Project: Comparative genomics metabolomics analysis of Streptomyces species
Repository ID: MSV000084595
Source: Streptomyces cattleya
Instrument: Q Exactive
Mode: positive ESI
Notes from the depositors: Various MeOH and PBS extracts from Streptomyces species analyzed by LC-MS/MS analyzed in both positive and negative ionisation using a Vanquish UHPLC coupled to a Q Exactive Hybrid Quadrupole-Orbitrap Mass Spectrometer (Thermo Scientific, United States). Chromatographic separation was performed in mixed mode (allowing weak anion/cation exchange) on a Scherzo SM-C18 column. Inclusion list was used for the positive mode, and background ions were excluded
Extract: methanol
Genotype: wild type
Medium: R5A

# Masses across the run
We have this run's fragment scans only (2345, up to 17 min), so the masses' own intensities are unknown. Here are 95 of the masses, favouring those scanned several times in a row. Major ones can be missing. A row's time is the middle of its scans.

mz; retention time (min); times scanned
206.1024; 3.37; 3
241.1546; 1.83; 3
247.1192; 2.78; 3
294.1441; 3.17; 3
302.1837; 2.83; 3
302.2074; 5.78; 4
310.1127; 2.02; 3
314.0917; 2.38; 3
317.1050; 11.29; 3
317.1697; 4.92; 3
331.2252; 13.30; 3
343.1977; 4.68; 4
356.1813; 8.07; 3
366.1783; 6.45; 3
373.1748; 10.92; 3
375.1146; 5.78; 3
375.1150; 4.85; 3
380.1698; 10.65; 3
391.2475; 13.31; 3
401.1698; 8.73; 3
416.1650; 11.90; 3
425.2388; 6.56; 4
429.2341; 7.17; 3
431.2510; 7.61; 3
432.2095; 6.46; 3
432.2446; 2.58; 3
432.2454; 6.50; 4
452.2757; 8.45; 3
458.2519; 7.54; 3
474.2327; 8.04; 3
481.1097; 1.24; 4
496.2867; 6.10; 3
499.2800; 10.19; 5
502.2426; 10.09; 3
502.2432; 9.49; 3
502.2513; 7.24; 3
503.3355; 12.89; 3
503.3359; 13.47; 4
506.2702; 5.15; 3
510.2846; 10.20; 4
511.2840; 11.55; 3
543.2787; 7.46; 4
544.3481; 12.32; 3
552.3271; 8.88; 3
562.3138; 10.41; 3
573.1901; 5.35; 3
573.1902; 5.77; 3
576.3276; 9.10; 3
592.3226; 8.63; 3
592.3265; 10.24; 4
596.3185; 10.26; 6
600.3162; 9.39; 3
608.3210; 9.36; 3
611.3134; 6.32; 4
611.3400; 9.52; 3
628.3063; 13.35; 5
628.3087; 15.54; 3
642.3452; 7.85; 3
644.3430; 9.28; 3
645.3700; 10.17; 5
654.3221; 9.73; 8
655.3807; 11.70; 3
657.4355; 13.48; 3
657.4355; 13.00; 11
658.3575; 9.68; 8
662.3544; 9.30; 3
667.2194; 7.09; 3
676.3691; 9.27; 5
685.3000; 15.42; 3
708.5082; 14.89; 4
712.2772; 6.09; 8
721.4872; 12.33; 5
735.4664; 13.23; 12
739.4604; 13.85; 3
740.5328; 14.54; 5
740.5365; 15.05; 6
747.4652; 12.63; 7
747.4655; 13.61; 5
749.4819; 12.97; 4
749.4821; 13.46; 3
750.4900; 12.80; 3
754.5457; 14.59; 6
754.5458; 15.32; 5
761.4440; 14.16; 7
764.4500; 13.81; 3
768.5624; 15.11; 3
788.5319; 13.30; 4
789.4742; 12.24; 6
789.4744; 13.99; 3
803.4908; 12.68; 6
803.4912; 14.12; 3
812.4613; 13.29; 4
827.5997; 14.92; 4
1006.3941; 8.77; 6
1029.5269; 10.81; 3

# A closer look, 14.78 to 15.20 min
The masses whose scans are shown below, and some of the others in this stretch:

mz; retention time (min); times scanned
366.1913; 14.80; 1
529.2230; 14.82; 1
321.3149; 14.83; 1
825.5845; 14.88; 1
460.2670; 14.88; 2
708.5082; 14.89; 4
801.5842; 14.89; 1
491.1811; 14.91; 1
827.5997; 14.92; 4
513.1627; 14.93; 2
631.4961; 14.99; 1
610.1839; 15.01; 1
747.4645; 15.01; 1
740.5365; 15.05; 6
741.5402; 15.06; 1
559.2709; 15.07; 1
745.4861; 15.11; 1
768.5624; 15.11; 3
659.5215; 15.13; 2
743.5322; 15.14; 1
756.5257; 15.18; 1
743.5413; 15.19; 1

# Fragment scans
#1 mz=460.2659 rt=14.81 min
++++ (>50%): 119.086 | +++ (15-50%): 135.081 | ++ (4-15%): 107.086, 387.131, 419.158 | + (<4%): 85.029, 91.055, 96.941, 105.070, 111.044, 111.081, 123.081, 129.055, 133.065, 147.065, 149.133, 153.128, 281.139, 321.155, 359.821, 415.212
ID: By mass alone: 135.081 C9H11O+, 119.086 C9H11+, 107.086 C8H11+. No confident formula. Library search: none.

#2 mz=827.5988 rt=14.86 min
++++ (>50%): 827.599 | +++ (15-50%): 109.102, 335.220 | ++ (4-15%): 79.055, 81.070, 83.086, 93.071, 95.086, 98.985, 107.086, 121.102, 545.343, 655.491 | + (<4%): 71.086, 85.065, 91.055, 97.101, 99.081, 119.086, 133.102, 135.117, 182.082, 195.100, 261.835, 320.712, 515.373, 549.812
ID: Best ion formula, uncertain: C48H84NaO9+.
Assigned peaks:
- 71.086 = C5H11+
- 79.055 = C6H7+
- 81.070 = C6H9+
- 83.086 = C6H11+
- 85.065 = C5H9O+
- 91.055 = C7H7+
- 93.071 = C7H9+
- 95.086 = C7H11+
- 97.101 = C7H13+
- 99.081 = C6H11O+
- 107.086 = C8H11+
- 109.102 = C8H13+
- 119.086 = C9H11+
- 121.102 = C9H13+
- 133.102 = C10H13+
- 135.117 = C10H15+
- 195.100 = C9H16NaO3+
- 335.220 = C18H32NaO4+
- 515.373 = C32H51O5+
- 655.491 = C39H68NaO6+
- 827.599 = C48H84NaO9+ (precursor)

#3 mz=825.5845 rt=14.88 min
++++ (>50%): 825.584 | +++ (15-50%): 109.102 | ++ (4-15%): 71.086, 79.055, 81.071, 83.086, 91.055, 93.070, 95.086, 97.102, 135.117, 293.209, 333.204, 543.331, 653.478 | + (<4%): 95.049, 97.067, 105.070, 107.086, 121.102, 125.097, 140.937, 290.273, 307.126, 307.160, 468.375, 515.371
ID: Best ion formula, uncertain: C45H81N2O11+. Another ion of the same compound would help confirm this. Estimated probability 0.58.
Assigned peaks:
- 71.086 = C5H11+
- 79.055 = C6H7+
- 81.071 = C6H9+
- 83.086 = C6H11+
- 91.055 = C7H7+
- 93.070 = C7H9+
- 95.049 = C6H7O+
- 95.086 = C7H11+
- 97.102 = C7H13+
- 105.070 = C8H9+
- 107.086 = C8H11+
- 109.102 = C8H13+
- 121.102 = C9H13+
- 125.097 = C8H13O+
- 135.117 = C10H15+
- 290.273 = C19H34N2+•
- 515.371 = C27H51N2O7+
- 825.584 = C45H81N2O11+ (precursor)

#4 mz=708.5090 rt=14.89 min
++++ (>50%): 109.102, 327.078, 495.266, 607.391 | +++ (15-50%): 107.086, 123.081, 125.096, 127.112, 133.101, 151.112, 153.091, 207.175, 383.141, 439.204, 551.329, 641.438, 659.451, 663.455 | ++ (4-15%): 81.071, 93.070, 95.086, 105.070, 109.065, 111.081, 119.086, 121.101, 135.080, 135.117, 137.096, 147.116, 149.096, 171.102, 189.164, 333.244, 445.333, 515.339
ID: By mass alone: 171.102 C9H15O3+, 151.112 C10H15O+, 149.096 C10H13O+, 137.096 C9H13O+, 135.117 C10H15+, 135.080 C9H11O+, 133.101 C10H13+, 127.112 C8H15O+, 125.096 C8H13O+, 123.081 C8H11O+, 121.101 C9H13+, 119.086 C9H11+, 111.081 C7H11O+, 109.102 C8H13+, 109.065 C7H9O+, 107.086 C8H11+, 105.070 C8H9+, 95.086 C7H11+, 93.070 C7H9+. Formula candidates: C46H66N3O3+, score 0.14. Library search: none.

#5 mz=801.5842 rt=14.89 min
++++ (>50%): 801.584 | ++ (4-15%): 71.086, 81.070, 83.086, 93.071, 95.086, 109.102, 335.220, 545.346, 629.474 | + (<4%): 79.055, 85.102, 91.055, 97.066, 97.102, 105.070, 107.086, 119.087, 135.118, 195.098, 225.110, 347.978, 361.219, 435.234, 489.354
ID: Best ion formula, uncertain: C43H81N2O11+. Another ion of the same compound would help confirm this. Estimated probability 0.76.
Assigned peaks:
- 71.086 = C5H11+
- 79.055 = C6H7+
- 81.070 = C6H9+
- 83.086 = C6H11+
- 85.102 = C6H13+
- 91.055 = C7H7+
- 93.071 = C7H9+
- 95.086 = C7H11+
- 97.066 = C6H9O+
- 97.102 = C7H13+
- 105.070 = C8H9+
- 107.086 = C8H11+
- 109.102 = C8H13+
- 135.118 = C10H15+
- 195.098 = C6H15N2O5+
- 489.354 = C25H49N2O7+
- 629.474 = C34H65N2O8+
- 801.584 = C43H81N2O11+ (precursor)

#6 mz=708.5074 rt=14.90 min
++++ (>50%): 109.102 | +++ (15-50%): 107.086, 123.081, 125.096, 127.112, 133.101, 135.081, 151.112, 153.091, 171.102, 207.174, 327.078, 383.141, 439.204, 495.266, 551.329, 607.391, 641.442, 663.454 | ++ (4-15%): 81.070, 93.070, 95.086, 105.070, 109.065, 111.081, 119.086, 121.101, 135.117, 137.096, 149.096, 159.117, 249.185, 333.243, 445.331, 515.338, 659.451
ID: By mass alone: 171.102 C9H15O3+, 159.117 C12H15+, 151.112 C10H15O+, 149.096 C10H13O+, 137.096 C9H13O+, 135.117 C10H15+, 135.081 C9H11O+, 133.101 C10H13+, 127.112 C8H15O+, 125.096 C8H13O+, 123.081 C8H11O+, 121.101 C9H13+, 119.086 C9H11+, 111.081 C7H11O+, 109.102 C8H13+, 109.065 C7H9O+, 107.086 C8H11+, 105.070 C8H9+, 95.086 C7H11+, 93.070 C7H9+, 81.070 C6H9+. Formula candidates: C37H76NO7P2+, score 0.10. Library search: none.

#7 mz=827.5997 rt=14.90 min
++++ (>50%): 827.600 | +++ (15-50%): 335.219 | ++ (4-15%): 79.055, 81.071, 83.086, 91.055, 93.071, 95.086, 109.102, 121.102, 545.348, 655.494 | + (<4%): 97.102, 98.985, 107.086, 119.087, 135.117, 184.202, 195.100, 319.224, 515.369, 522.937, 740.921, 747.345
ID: Best ion formula, uncertain: C48H84NaO9+.
Assigned peaks:
- 79.055 = C6H7+
- 81.071 = C6H9+
- 83.086 = C6H11+
- 91.055 = C7H7+
- 93.071 = C7H9+
- 95.086 = C7H11+
- 97.102 = C7H13+
- 107.086 = C8H11+
- 109.102 = C8H13+
- 119.087 = C9H11+
- 121.102 = C9H13+
- 135.117 = C10H15+
- 195.100 = C9H16NaO3+
- 319.224 = C18H32NaO3+
- 335.219 = C18H32NaO4+
- 545.348 = C32H49O7+
- 655.494 = C41H67O6+
- 827.600 = C48H84NaO9+ (precursor)

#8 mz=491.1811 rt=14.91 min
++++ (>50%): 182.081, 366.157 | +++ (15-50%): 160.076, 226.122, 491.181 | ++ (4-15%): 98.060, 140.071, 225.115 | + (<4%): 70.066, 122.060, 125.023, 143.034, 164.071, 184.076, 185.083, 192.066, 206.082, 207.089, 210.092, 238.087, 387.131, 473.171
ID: Likely formula C27H26N2O7 ([M+H]+, ion C27H27N2O7+). Estimated probability 0.85.
Assigned peaks:
- 98.060 = C5H8NO+
- 140.071 = C7H10NO2+
- 160.076 = C10H10NO+
- 182.081 = C9H12NO3+
- 226.122 = C15H16NO+
- 366.157 = C21H22N2O4+•
- 491.181 = C27H27N2O7+ (precursor)

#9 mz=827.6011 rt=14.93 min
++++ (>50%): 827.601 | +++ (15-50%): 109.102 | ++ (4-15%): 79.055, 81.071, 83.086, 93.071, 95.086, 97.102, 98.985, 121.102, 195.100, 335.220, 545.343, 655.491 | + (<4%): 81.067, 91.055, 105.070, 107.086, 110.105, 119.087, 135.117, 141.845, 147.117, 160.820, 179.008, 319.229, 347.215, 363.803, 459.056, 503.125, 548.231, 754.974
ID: Best ion formula, uncertain: C48H84NaO9+.
Assigned peaks:
- 79.055 = C6H7+
- 81.071 = C6H9+
- 83.086 = C6H11+
- 91.055 = C7H7+
- 93.071 = C7H9+
- 95.086 = C7H11+
- 97.102 = C7H13+
- 105.070 = C8H9+
- 107.086 = C8H11+
- 109.102 = C8H13+
- 119.087 = C9H11+
- 121.102 = C9H13+
- 135.117 = C10H15+
- 147.117 = C11H15+
- 195.100 = C9H16NaO3+
- 335.220 = C18H32NaO4+
- 655.491 = C39H68NaO6+
- 827.601 = C48H84NaO9+ (precursor)

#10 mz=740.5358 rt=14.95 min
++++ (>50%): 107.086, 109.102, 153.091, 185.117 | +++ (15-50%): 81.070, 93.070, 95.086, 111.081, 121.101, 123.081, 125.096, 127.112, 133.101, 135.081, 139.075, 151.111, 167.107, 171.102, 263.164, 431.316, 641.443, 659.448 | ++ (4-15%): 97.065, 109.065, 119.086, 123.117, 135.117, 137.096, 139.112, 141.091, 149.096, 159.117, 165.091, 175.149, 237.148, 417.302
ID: By mass alone: 171.102 C9H15O3+, 165.091 C10H13O2+, 159.117 C12H15+, 149.096 C10H13O+, 141.091 C8H13O2+, 139.112 C9H15O+, 137.096 C9H13O+, 135.117 C10H15+, 135.081 C9H11O+, 133.101 C10H13+, 127.112 C8H15O+, 125.096 C8H13O+, 123.117 C9H15+, 123.081 C8H11O+, 121.101 C9H13+, 119.086 C9H11+, 111.081 C7H11O+, 109.102 C8H13+, 109.065 C7H9O+, 107.086 C8H11+, 97.065 C6H9O+, 95.086 C7H11+, 93.070 C7H9+, 81.070 C6H9+. Formula candidates: C47H70N3O4+, score 0.22. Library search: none.

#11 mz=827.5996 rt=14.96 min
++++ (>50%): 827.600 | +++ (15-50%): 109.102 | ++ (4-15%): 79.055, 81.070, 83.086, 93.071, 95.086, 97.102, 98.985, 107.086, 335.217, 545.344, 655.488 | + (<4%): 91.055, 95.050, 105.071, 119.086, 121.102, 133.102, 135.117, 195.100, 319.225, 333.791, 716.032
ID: Best ion formula, uncertain: C48H84NaO9+.
Assigned peaks:
- 79.055 = C6H7+
- 81.070 = C6H9+
- 83.086 = C6H11+
- 91.055 = C7H7+
- 93.071 = C7H9+
- 95.050 = C6H7O+
- 95.086 = C7H11+
- 97.102 = C7H13+
- 105.071 = C8H9+
- 107.086 = C8H11+
- 109.102 = C8H13+
- 119.086 = C9H11+
- 121.102 = C9H13+
- 133.102 = C10H13+
- 135.117 = C10H15+
- 195.100 = C9H16NaO3+
- 319.225 = C18H32NaO3+
- 827.600 = C48H84NaO9+ (precursor)

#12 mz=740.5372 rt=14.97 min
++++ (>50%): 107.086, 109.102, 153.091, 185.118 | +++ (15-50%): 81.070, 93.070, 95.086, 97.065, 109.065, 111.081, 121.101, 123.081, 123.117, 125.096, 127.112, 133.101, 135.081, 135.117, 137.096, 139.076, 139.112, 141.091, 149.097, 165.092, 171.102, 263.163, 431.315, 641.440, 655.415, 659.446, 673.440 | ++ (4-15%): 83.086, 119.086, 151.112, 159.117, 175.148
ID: By mass alone: 171.102 C9H15O3+, 165.092 C10H13O2+, 159.117 C12H15+, 151.112 C10H15O+, 149.097 C10H13O+, 141.091 C8H13O2+, 139.112 C9H15O+, 139.076 C8H11O2+, 135.117 C10H15+, 135.081 C9H11O+, 133.101 C10H13+, 127.112 C8H15O+, 125.096 C8H13O+, 123.117 C9H15+, 123.081 C8H11O+, 121.101 C9H13+, 119.086 C9H11+, 111.081 C7H11O+, 109.102 C8H13+, 109.065 C7H9O+, 107.086 C8H11+, 97.065 C6H9O+, 95.086 C7H11+, 93.070 C7H9+, 81.070 C6H9+. No confident formula. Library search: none.

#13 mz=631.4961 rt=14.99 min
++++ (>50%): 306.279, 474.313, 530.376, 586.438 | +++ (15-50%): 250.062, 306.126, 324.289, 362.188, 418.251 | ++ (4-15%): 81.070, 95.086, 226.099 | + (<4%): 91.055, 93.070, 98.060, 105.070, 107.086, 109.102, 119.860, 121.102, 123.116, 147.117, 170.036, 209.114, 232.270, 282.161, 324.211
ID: By mass alone: 95.086 C7H11+, 81.070 C6H9+. No confident formula. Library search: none.

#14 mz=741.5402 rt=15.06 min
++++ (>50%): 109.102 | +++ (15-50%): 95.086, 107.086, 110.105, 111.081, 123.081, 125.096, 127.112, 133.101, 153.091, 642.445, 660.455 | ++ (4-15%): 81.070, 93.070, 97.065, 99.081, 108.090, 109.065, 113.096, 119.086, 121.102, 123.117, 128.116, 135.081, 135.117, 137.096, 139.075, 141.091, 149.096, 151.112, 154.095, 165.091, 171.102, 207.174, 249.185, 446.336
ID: By mass alone: 171.102 C9H15O3+, 165.091 C10H13O2+, 151.112 C10H15O+, 149.096 C10H13O+, 141.091 C8H13O2+, 137.096 C9H13O+, 135.117 C10H15+, 135.081 C9H11O+, 133.101 C10H13+, 127.112 C8H15O+, 125.096 C8H13O+, 123.117 C9H15+, 123.081 C8H11O+, 121.102 C9H13+, 119.086 C9H11+, 113.096 C7H13O+, 111.081 C7H11O+, 109.102 C8H13+, 109.065 C7H9O+, 107.086 C8H11+, 99.081 C6H11O+, 97.065 C6H9O+, 95.086 C7H11+, 93.070 C7H9+, 81.070 C6H9+. Formula candidates: C44H73N2O7+, score 0.17. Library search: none.

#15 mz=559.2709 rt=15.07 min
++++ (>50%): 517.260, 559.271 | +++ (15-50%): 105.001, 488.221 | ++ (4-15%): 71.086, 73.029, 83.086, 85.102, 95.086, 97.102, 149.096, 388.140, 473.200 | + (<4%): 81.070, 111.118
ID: By mass alone: 149.096 C10H13O+, 95.086 C7H11+, 85.102 C6H13+. No confident formula. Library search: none.

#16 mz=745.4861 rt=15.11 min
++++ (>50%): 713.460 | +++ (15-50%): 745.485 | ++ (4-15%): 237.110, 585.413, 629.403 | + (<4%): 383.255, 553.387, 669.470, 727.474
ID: Likely formula C41H70O10 ([M+Na]+, ion C41H70NaO10+). Estimated probability 0.77.
Assigned peaks:
- 237.110 = C11H18NaO4+
- 585.413 = C34H58NaO6+
- 629.403 = C35H58NaO8+
- 713.460 = C40H66NaO9+
- 745.485 = C41H70NaO10+ (precursor)
Structure candidates for C41H70O10 [M+Na]+, most likely first:
- COC1CC(CC2CCC(C)C(C(C)C(=O)O)O2)OC2(OC(C)(C3CCC(C)(C4OC(C5OC(C)(OC)C(C)CC5C)CC4C)O3)CC2C)C1C (in silico), p=0.09
- Nigericin, (28S)-, COC1CC(CC2CCC(C)C(C(C)C(C)=O)O2)OC2(OC(C)(C3CCC(C)(C4OC(C5OC(O)(CO)C(C)CC5C)CC4C)O3)CC2C)C1C, p=0.07
- Grisorixin methyl ester, COC(=O)C(C)C1OC(CC2CC(OC)C(C)C3(O2)OC(C)(C2CCC(C)(C4OC(C5OC(C)(O)C(C)CC5C)CC4C)O2)CC3C)CCC1C, p=0.05
- COC1CC(CC(O)CCC(C)C=C(C)C(=O)O)OC2(OC(C)(C3CCC(C)(C4OC(C5OC(C)(OC)C(C)CC5C)CC4C)O3)CC2C)C1C (in silico), p=0.03
- other, p=0.76

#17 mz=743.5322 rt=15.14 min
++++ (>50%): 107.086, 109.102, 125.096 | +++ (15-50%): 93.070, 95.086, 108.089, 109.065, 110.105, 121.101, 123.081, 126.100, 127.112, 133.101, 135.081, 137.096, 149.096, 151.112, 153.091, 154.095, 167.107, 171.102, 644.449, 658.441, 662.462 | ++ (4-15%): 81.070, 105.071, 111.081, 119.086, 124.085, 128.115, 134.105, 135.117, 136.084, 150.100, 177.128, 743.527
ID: By mass alone: 171.102 C9H15O3+, 151.112 C10H15O+, 149.096 C10H13O+, 137.096 C9H13O+, 135.117 C10H15+, 135.081 C9H11O+, 133.101 C10H13+, 127.112 C8H15O+, 125.096 C8H13O+, 123.081 C8H11O+, 121.101 C9H13+, 119.086 C9H11+, 109.102 C8H13+, 109.065 C7H9O+, 107.086 C8H11+, 95.086 C7H11+, 93.070 C7H9+, 81.070 C6H9+. Formula candidates: C41H75O11+, score 0.15. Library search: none.

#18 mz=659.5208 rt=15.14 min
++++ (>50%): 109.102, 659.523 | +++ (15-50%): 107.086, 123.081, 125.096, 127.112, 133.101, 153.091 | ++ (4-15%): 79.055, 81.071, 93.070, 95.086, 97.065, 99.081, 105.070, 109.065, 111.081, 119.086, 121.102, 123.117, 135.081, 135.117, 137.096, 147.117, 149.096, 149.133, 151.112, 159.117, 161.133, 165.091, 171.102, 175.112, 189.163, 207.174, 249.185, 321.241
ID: By mass alone: 171.102 C9H15O3+, 161.133 C12H17+, 159.117 C12H15+, 151.112 C10H15O+, 149.096 C10H13O+, 147.117 C11H15+, 137.096 C9H13O+, 135.117 C10H15+, 135.081 C9H11O+, 133.101 C10H13+, 127.112 C8H15O+, 125.096 C8H13O+, 123.117 C9H15+, 123.081 C8H11O+, 121.102 C9H13+, 119.086 C9H11+, 111.081 C7H11O+, 109.102 C8H13+, 109.065 C7H9O+, 107.086 C8H11+, 105.070 C8H9+, 97.065 C6H9O+, 95.086 C7H11+, 93.070 C7H9+, 79.055 C6H7+. Formula candidates: C36H71N2O8+, score 0.45. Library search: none.

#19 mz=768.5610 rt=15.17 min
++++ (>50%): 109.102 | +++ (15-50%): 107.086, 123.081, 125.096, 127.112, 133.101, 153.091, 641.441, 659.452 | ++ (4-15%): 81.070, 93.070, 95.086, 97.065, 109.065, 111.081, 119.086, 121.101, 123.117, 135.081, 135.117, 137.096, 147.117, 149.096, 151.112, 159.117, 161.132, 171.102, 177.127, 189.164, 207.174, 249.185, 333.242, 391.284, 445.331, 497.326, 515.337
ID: By mass alone: 171.102 C9H15O3+, 161.132 C12H17+, 159.117 C12H15+, 151.112 C10H15O+, 149.096 C10H13O+, 147.117 C11H15+, 137.096 C9H13O+, 135.117 C10H15+, 135.081 C9H11O+, 133.101 C10H13+, 127.112 C8H15O+, 125.096 C8H13O+, 123.117 C9H15+, 123.081 C8H11O+, 121.101 C9H13+, 119.086 C9H11+, 111.081 C7H11O+, 109.102 C8H13+, 109.065 C7H9O+, 107.086 C8H11+, 97.065 C6H9O+, 95.086 C7H11+, 93.070 C7H9+, 81.070 C6H9+. No confident formula. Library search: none.

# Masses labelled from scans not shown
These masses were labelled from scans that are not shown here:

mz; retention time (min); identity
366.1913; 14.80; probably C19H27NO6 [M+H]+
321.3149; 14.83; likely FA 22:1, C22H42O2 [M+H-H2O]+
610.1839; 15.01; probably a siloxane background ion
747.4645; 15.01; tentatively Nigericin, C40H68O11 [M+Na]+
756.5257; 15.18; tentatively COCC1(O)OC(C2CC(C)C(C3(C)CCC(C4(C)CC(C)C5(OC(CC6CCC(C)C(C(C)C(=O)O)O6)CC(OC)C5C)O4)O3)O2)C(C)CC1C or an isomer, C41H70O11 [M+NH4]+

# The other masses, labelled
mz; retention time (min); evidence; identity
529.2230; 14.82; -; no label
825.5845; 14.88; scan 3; tentatively C45H81N2O11+
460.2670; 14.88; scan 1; no label
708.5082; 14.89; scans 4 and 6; no label
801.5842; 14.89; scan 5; tentatively C43H81N2O11+
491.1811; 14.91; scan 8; probably C27H26N2O7 [M+H]+
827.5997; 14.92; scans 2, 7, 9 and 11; tentatively C48H84NaO9+
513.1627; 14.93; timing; probably [M+Na]+ of the molecule that gives 491.1811 (C27H26N2O7)
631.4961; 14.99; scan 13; no label
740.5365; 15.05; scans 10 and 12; no label
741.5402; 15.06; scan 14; no label
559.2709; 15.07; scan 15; no label
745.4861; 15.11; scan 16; probably C41H70O10 [M+Na]+
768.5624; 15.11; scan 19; no label
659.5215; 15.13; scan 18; no label
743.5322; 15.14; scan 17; no label
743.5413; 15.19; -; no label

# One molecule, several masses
- At 14.91 min, 2 masses probably come from one molecule, C27H26N2O7: 491.1811 [M+H]+ and 513.1627 [M+Na]+.